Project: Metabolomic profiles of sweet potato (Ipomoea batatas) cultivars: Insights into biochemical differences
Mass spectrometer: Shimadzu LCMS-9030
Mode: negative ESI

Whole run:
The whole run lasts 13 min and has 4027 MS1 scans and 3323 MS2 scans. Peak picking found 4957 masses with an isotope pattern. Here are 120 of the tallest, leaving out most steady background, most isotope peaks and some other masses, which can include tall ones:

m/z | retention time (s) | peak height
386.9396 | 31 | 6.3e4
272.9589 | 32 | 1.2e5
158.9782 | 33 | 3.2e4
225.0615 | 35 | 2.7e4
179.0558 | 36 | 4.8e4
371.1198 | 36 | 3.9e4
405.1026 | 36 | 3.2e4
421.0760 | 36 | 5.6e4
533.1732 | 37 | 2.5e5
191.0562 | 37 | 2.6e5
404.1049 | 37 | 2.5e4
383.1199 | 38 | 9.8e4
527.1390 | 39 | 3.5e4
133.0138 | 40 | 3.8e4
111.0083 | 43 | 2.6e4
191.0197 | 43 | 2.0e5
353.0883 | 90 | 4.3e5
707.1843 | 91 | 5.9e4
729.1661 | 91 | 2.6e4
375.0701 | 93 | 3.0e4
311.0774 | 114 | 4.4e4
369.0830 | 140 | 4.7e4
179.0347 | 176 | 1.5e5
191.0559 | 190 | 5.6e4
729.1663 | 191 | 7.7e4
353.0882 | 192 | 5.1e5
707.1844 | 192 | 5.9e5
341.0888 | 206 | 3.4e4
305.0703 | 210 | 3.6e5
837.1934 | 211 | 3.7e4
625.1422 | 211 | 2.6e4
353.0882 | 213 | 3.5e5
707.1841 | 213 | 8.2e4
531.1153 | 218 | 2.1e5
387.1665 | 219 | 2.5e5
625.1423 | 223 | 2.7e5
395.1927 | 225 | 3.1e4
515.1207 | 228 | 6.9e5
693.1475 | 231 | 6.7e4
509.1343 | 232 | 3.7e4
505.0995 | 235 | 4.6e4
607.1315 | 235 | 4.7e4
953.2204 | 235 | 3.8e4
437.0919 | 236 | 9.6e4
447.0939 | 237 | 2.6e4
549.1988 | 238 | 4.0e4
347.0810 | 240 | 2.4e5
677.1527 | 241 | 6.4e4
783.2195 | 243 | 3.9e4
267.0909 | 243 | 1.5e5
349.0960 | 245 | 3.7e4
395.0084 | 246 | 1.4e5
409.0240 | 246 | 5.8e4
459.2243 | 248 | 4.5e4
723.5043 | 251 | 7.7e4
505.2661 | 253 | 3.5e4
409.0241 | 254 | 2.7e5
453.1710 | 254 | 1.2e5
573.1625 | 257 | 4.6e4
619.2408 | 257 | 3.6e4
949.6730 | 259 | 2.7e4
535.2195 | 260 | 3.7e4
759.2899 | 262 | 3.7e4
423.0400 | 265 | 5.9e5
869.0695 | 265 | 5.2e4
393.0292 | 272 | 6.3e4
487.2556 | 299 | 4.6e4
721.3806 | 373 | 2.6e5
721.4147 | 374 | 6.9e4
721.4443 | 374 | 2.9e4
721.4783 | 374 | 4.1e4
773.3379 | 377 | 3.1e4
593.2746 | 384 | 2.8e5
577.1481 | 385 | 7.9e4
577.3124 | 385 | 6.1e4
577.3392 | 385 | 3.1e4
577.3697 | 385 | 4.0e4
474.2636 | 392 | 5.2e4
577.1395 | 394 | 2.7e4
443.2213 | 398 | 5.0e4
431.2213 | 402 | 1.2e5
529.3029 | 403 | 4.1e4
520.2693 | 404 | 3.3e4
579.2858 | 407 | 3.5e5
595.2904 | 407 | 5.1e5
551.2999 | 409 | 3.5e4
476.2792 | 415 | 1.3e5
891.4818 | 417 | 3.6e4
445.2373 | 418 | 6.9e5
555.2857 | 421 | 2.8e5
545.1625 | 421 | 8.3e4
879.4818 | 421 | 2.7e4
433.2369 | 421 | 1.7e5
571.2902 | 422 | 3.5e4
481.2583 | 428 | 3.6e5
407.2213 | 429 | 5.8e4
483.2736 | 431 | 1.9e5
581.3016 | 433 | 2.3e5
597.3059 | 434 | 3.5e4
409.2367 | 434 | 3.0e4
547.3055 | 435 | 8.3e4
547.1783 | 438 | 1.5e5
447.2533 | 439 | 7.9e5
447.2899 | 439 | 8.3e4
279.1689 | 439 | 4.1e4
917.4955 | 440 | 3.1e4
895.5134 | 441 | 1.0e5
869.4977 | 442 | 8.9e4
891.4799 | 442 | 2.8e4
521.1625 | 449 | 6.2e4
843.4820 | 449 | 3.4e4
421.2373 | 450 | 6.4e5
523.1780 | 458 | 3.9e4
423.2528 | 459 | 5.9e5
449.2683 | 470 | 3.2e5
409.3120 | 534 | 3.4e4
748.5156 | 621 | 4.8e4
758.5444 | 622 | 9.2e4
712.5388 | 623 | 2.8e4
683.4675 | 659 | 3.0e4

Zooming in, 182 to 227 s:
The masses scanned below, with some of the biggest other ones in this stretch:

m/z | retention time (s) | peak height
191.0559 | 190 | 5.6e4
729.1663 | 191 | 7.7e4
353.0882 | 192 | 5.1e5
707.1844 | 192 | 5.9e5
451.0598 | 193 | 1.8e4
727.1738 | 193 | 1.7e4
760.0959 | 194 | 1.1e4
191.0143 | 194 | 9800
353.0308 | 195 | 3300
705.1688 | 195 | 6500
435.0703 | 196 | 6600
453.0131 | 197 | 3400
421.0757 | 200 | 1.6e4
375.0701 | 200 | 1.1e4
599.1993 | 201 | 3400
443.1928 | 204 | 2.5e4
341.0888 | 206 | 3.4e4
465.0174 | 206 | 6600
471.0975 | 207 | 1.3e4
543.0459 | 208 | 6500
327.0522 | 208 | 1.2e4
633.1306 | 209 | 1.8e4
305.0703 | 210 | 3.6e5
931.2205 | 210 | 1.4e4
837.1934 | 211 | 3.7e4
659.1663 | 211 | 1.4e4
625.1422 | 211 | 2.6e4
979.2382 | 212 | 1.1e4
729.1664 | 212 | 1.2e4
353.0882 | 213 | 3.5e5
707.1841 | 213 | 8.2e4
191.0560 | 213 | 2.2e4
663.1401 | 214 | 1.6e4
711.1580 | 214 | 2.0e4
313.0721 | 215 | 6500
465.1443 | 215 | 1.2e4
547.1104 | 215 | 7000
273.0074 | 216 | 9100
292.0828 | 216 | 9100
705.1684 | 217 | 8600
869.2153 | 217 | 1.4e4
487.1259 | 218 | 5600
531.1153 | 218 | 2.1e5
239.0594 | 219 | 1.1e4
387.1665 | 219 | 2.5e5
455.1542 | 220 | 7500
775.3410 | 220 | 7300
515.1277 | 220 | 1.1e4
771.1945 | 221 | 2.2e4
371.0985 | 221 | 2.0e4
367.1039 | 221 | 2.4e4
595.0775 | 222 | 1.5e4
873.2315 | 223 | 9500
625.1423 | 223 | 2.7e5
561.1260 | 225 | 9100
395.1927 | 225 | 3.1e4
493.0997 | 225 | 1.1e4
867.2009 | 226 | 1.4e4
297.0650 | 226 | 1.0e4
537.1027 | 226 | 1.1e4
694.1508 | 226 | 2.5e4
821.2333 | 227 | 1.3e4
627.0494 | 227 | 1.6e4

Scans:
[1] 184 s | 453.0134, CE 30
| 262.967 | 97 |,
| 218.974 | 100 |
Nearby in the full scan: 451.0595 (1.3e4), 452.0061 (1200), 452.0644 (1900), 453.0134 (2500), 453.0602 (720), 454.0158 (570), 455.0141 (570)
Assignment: Likely inorganic or metal-containing ion. (p = 0.80)

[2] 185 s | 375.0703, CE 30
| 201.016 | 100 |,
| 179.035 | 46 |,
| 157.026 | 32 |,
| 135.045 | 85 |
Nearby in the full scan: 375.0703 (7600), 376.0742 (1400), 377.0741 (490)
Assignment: Likely Chlorogenic Acid, O=C(C=Cc1ccc(O)c(O)c1)OC1CC(O)(C(=O)O)CC(O)C1O (C16H18O9, [M+Na-2H]-). This ion alone may not settle the call. (p = 0.80).
Fragment ions: 135.045 C8H7O2- from *C=Cc1ccc(O)c(O)c1; 179.035 C9H7O4- caffeate; 201.016 C9H6NaO4-

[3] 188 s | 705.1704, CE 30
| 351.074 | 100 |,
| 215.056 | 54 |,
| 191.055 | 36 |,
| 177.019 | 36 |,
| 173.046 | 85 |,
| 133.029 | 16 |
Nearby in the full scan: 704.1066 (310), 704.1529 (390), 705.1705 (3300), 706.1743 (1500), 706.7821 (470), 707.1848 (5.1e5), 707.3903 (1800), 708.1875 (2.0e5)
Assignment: Composition C32H33O18-; not identified further. (p = 0.98). Class: Organooxygen compounds.
Fragment ions: 133.029 C8H5O2-; 173.046 C7H9O5-; 177.019 C9H5O4-; 191.055 C7H11O6-; 215.056 C9H11O6-

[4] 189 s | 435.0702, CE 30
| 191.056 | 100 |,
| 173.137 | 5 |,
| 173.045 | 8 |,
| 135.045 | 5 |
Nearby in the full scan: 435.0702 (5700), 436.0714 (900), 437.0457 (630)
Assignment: Ion formula probably C17H20ClO11-. This ion alone may not settle the call. (p = 0.64).
Fragment ions: 135.045 C8H7O2-; 173.045 C7H9O5-; 191.056 C7H11O6-

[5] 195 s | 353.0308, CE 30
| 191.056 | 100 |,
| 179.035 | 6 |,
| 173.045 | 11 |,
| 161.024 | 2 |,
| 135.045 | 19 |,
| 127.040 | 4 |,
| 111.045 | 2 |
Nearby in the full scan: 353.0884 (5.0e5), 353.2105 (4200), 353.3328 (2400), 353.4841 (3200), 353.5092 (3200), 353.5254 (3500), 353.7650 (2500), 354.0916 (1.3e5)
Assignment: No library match. Ranked ion formulas (unconfirmed): C10H13N2O10S- 0.08. The spectrum may be mixed.

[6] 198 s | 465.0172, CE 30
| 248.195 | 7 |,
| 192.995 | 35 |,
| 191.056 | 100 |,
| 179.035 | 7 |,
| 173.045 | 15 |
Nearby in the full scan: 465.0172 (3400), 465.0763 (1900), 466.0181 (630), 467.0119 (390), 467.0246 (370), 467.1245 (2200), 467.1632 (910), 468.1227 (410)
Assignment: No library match. Ranked ion formulas (unconfirmed): C16H17O12S2- 0.09.

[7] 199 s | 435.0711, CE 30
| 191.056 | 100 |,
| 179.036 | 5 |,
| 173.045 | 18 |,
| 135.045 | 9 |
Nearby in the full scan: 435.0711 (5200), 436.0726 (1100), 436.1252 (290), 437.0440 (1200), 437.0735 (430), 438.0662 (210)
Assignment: Ion formula probably C17H20ClO11-. This ion alone may not settle the call. (p = 0.69).
Fragment ions: 135.045 C8H7O2-; 173.045 C7H9O5-; 191.056 C7H11O6-

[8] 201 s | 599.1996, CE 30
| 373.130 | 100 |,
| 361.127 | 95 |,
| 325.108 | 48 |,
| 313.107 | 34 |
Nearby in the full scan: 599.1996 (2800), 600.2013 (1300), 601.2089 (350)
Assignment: Likely formula C26H34O13 ([M+HCOO]-, ion C27H35O15-). (p = 0.99).
Fragment ions: 313.107 C18H17O5-; 325.108 C19H17O5-; 361.127 C19H21O7-; 373.130 C20H21O7-

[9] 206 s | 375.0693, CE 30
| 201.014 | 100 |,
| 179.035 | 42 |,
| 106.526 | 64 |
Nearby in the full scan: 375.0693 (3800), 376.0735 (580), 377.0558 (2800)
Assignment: Composition C16H16NaO9-; not identified further. This ion alone may not settle the call. Much of the strong signal is not assigned to this ion.

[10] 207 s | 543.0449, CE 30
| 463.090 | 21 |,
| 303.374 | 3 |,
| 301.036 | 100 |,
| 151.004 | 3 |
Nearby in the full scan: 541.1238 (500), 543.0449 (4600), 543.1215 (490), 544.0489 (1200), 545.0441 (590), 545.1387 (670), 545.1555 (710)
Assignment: Likely formula C21H20O15S ([M-H]-, ion C21H19O15S-). (p = 0.99).
Fragment ions: 301.036 C15H9O7-; 463.090 C21H19O12- (loss of SO3)

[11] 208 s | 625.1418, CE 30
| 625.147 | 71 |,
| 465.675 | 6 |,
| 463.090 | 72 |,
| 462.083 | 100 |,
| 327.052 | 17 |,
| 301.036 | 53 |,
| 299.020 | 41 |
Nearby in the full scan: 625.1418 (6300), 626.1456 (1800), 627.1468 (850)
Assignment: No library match. Ranked ion formulas (unconfirmed): C38H26O7P- 0.36. Precursor loses C6H10O5 to 463.090, C12H20O10 to 301.036.

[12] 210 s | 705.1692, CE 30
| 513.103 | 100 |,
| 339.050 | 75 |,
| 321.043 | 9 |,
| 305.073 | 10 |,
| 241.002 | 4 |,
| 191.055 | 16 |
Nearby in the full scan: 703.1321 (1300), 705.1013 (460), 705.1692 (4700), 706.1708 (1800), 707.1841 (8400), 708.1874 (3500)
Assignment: Composition C32H33O18-; not identified further. This scan alone may not settle the call. (p = 0.95).
Fragment ions: 191.055 C7H11O6-; 305.073 C8H17O12-; 339.050 C18H11O7-; 513.103 C25H21O12-

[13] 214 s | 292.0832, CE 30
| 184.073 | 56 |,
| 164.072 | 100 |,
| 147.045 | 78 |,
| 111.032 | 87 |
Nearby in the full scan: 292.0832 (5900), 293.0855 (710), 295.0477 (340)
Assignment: Likely formula C14H15NO6 ([M-H]-, ion C14H14NO6-). (p = 0.73).
Fragment ions: 111.032 C5H5NO2-•; 147.045 C9H7O2-; 164.072 C9H10NO2-
Candidates for C14H15NO6 [M-H]-, with the chance of each: O=C(CCC(=O)C(=O)O)NC(Cc1ccccc1)C(=O)O (in silico), p=9%; O=C(O)CCC(=O)C(=O)NC(Cc1ccccc1)C(=O)O (in silico), p=7%; none of these, p=84%

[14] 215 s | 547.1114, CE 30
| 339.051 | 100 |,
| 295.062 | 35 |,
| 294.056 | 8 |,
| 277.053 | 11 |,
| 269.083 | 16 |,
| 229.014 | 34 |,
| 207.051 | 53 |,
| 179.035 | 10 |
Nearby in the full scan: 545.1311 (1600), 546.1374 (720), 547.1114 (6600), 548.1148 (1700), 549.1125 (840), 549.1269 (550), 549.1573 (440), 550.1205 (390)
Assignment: Composition C25H23O14-; not identified further. (p = 0.94).
Fragment ions: 179.035 C9H7O4-; 207.051 C7H11O7-; 295.062 C17H11O5-; 339.051 C18H11O7-

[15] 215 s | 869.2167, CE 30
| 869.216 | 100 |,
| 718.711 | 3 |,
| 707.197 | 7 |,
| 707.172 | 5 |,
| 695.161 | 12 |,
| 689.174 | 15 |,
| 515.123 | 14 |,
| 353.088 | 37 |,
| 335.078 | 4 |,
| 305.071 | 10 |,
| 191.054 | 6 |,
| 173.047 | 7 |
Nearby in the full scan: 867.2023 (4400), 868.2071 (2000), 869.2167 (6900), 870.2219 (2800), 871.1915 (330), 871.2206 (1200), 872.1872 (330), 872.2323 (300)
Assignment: Ion formula probably C41H41O21-. (p = 0.73).
Fragment ions: 305.071 C8H17O12-; 335.078 C16H15O8-; 353.088 C16H17O9-; 515.123 C18H27O17-; 689.174 C32H33O17-; 695.161 C34H31O16-; 707.197 C36H35O15-; 869.216 precursor

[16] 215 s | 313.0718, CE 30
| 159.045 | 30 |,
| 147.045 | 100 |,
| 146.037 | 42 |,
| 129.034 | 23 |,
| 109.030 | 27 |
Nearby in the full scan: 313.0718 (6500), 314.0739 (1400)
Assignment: Composition C17H13O6-; not identified further. (p = 1.00).
Fragment ions: 109.030 C6H5O2-; 129.034 C9H5O-; 146.037 C9H6O2-•; 147.045 C9H7O2-; 159.045 C10H7O2-

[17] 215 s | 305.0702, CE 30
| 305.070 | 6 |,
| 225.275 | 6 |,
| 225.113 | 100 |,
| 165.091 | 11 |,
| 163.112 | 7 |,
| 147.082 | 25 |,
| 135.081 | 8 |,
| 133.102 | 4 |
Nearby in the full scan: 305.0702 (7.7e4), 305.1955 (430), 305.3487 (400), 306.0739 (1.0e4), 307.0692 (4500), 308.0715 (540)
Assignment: The ion is best explained as C12H17O7S-.
Fragment ions: 135.081 C9H11O-; 147.082 C10H11O-; 165.091 C10H13O2-; 225.113 C12H17O4- (loss of SO3); 305.070 precursor

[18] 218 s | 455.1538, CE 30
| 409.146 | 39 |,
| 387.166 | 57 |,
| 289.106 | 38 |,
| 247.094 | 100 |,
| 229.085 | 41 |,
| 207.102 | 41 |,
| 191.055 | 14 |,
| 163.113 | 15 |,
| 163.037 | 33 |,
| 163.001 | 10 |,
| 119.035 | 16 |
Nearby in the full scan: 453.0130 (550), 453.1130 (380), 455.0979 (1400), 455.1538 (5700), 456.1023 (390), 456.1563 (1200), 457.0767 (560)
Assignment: Composition C19H28NaO11-; not identified further. (p = 0.98). Class: Fatty Acyls. This ion alone may not settle the call.
Fragment ions: 119.035 C4H7O4-; 163.001 C6H4NaO4-; 163.037 C7H8NaO3-; 163.113 C11H15O-; 207.102 C12H15O3-; 229.085 C12H14NaO3-; 247.094 C12H16NaO4-; 289.106 C14H18NaO5-; 387.166 C18H27O9- (loss of CHNaO2); 409.146 C18H26NaO9- (loss of CH2O2)

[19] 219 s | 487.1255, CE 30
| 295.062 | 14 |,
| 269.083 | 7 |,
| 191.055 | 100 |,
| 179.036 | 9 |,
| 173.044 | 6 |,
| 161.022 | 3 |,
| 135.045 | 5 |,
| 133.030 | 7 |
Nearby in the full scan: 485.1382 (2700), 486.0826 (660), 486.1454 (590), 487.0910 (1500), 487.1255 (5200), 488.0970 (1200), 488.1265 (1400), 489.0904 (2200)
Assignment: Composition C24H23O11-; not identified further. May be an in-source fragment. (p = 0.93).
Fragment ions: 133.030 C8H5O2-; 135.045 C8H7O2-; 173.044 C7H9O5-; 179.036 C9H7O4-; 191.055 C7H11O6-; 269.083 C16H13O4-; 295.062 C17H11O5-

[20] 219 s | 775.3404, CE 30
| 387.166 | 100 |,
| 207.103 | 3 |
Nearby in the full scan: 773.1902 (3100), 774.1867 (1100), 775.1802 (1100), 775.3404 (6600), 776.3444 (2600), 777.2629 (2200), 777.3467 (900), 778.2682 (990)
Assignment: Composition C36H55O18-; not identified further. This ion alone may not settle the call. (p = 0.93).
Fragment ions: 387.166 C18H27O9-

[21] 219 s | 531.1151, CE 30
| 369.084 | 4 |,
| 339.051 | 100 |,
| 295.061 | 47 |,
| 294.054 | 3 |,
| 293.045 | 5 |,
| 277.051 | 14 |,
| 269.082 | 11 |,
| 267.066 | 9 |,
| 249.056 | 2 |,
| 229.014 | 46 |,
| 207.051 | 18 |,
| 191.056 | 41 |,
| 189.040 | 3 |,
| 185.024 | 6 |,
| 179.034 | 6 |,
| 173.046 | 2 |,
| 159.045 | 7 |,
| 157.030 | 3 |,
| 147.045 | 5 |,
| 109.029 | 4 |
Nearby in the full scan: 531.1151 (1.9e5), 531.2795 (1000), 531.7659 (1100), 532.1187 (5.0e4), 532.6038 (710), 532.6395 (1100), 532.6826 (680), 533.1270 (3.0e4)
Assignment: Composition C25H23O13-; not identified further. (p = 0.99).
Fragment ions: 147.045 C9H7O2-; 159.045 C10H7O2-; 179.034 C9H7O4-; 191.056 C7H11O6-; 207.051 C7H11O7-; 267.066 C16H11O4-; 269.082 C16H13O4-; 277.051 C17H9O4-; 293.045 C17H9O5-; 295.061 C17H11O5-; 339.051 C18H11O7-; 369.084 C16H17O10-

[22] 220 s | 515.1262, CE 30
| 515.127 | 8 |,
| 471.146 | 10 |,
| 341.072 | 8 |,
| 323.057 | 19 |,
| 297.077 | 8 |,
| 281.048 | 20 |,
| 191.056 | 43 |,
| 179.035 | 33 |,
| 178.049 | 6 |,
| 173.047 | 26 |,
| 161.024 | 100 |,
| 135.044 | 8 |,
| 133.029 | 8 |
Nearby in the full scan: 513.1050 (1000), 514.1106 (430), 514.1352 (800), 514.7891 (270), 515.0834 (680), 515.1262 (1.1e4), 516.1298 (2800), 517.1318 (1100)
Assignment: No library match. Ranked ion formulas (unconfirmed): C19H23N4O13- 0.13.

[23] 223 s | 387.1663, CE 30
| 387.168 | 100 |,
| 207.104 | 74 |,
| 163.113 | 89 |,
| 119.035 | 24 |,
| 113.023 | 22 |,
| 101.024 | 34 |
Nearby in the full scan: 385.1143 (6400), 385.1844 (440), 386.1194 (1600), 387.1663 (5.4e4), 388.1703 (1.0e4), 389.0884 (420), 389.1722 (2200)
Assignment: Likely formula C18H28O9 ([M-H]-, ion C18H27O9-). (p = 1.00).
Fragment ions: 101.024 C4H5O3-; 119.035 C4H7O4-; 163.113 C11H15O-; 387.168 precursor
Candidates for C18H28O9 [M-H]-, with the chance of each: 12:4+3O fatty acyl hexoside, O=C(O)CC1CCC(=O)C1CC=CCCOC1OC(CO)C(O)C(O)C1O, p=7%; beta-Glucopyranosyl-11-hydroxyjasmonic acid, CC(C=CCC1C(=O)CCC1CC(=O)O)OC1OC(CO)C(O)C(O)C1O, p=5%; CC=CC(CC1C(=O)CCC1CC(=O)O)OC1OC(CO)C(O)C(O)C1O, p=4%; none of these, p=84%

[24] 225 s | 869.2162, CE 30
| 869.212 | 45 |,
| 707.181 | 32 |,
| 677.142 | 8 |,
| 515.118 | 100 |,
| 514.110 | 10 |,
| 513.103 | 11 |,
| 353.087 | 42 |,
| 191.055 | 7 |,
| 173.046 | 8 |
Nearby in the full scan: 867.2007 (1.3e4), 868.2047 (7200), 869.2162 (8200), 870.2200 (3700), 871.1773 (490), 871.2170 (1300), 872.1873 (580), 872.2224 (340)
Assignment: Composition C41H41O21-; not identified further. (p = 0.91).
Fragment ions: 173.046 C7H9O5-; 191.055 C7H11O6-; 353.087 C16H17O9-; 513.103 C25H21O12-; 514.110 C25H22O12-•; 515.118 C25H23O12-; 707.181 C32H35O18-; 869.212 precursor

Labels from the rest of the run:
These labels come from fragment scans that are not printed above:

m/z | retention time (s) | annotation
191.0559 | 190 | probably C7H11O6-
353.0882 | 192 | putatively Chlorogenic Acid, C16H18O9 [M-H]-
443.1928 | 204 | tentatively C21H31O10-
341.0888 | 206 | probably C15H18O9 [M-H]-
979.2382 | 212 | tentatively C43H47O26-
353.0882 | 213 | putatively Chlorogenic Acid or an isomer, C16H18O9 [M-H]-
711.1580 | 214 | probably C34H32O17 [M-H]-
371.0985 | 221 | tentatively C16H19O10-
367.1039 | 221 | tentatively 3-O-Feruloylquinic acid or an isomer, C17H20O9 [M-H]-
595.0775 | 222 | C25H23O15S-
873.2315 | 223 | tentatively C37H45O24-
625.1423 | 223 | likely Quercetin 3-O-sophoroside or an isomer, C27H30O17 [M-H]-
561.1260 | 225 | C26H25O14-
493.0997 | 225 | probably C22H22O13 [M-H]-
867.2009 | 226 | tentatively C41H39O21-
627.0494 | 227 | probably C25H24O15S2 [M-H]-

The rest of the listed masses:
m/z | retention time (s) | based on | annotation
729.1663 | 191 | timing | probably [2M+Na-2H]- of the molecule that gives 353.0882 (putatively Chlorogenic Acid)
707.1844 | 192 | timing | probably [2M-H]- of the molecule that gives 353.0882 (putatively Chlorogenic Acid)
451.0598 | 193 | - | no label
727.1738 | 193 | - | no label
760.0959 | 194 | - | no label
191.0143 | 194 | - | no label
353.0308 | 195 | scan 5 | no label
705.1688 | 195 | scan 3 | C32H33O18-
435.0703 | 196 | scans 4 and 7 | tentatively C17H20ClO11-
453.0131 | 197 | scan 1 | probably an inorganic or metal-containing ion
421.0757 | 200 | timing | probably [M-H+HCOONa]- of the molecule that gives 375.0701 (likely Chlorogenic Acid)
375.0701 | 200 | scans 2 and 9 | likely Chlorogenic Acid, C16H18O9 [M+Na-2H]-
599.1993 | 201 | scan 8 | probably C26H34O13 [M+HCOO]-
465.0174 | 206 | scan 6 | no label
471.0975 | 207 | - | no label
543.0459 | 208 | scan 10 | probably C21H20O15S [M-H]-
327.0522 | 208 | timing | probably [M+Na-2H]- of the molecule that gives 305.0703 (C12H18O7S)
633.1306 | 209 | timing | probably [2M+Na-2H]- of the molecule that gives 305.0703 (C12H18O7S)
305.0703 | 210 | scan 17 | C12H17O7S-, which with 327.0522 and 633.1306 fits [M-H]- of C12H18O7S
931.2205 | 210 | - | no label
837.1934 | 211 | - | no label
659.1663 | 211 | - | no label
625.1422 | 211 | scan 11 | no label
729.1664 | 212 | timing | probably [2M+Na-2H]- of the molecule that gives 353.0882 (putatively Chlorogenic Acid or an isomer)
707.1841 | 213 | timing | probably [2M-H]- of the molecule that gives 353.0882 (putatively Chlorogenic Acid or an isomer)
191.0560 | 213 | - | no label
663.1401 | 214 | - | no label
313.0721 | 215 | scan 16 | C17H13O6-
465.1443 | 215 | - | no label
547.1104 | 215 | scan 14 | C25H23O14-
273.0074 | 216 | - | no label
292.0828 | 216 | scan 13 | probably C14H15NO6 [M-H]-
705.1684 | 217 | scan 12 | probably C32H33O18-
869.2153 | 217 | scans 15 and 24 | tentatively C41H41O21-
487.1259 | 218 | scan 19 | probably C24H23O11-
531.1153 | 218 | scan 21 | C25H23O13-
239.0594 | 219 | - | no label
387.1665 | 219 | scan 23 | probably C18H28O9 [M-H]-
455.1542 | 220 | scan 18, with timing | probably [M-H+HCOONa]- of the molecule that gives 387.1665 (C18H28O9)
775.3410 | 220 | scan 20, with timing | probably [2M-H]- of the molecule that gives 387.1665 (C18H28O9)
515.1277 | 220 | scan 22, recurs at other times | no label (perhaps background, or a peak's tail)
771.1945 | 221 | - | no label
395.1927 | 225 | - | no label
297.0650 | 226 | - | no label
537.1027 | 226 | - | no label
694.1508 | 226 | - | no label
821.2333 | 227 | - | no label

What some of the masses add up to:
- At 192 s, 3 masses probably come from one molecule, putatively Chlorogenic Acid (C16H18O9): 353.0882 [M-H]-, 707.1844 [2M-H]- and 729.1663 [2M+Na-2H]-.
- At 200 s, 2 masses probably come from one molecule, likely Chlorogenic Acid (C16H18O9): 375.0701 [M+Na-2H]- and 421.0757 [M-H+HCOONa]-.
- At 210 s, 3 masses probably come from one molecule, C12H18O7S: 305.0703 [M-H]-, 327.0522 [M+Na-2H]- and 633.1306 [2M+Na-2H]-.
- At 213 s, 3 masses probably come from one molecule, putatively Chlorogenic Acid or an isomer (C16H18O9): 353.0882 [M-H]-, 707.1841 [2M-H]- and 729.1664 [2M+Na-2H]-.
- At 219 s, 3 masses probably come from one molecule, C18H28O9: 387.1665 [M-H]-, 455.1542 [M-H+HCOONa]- and 775.3410 [2M-H]-.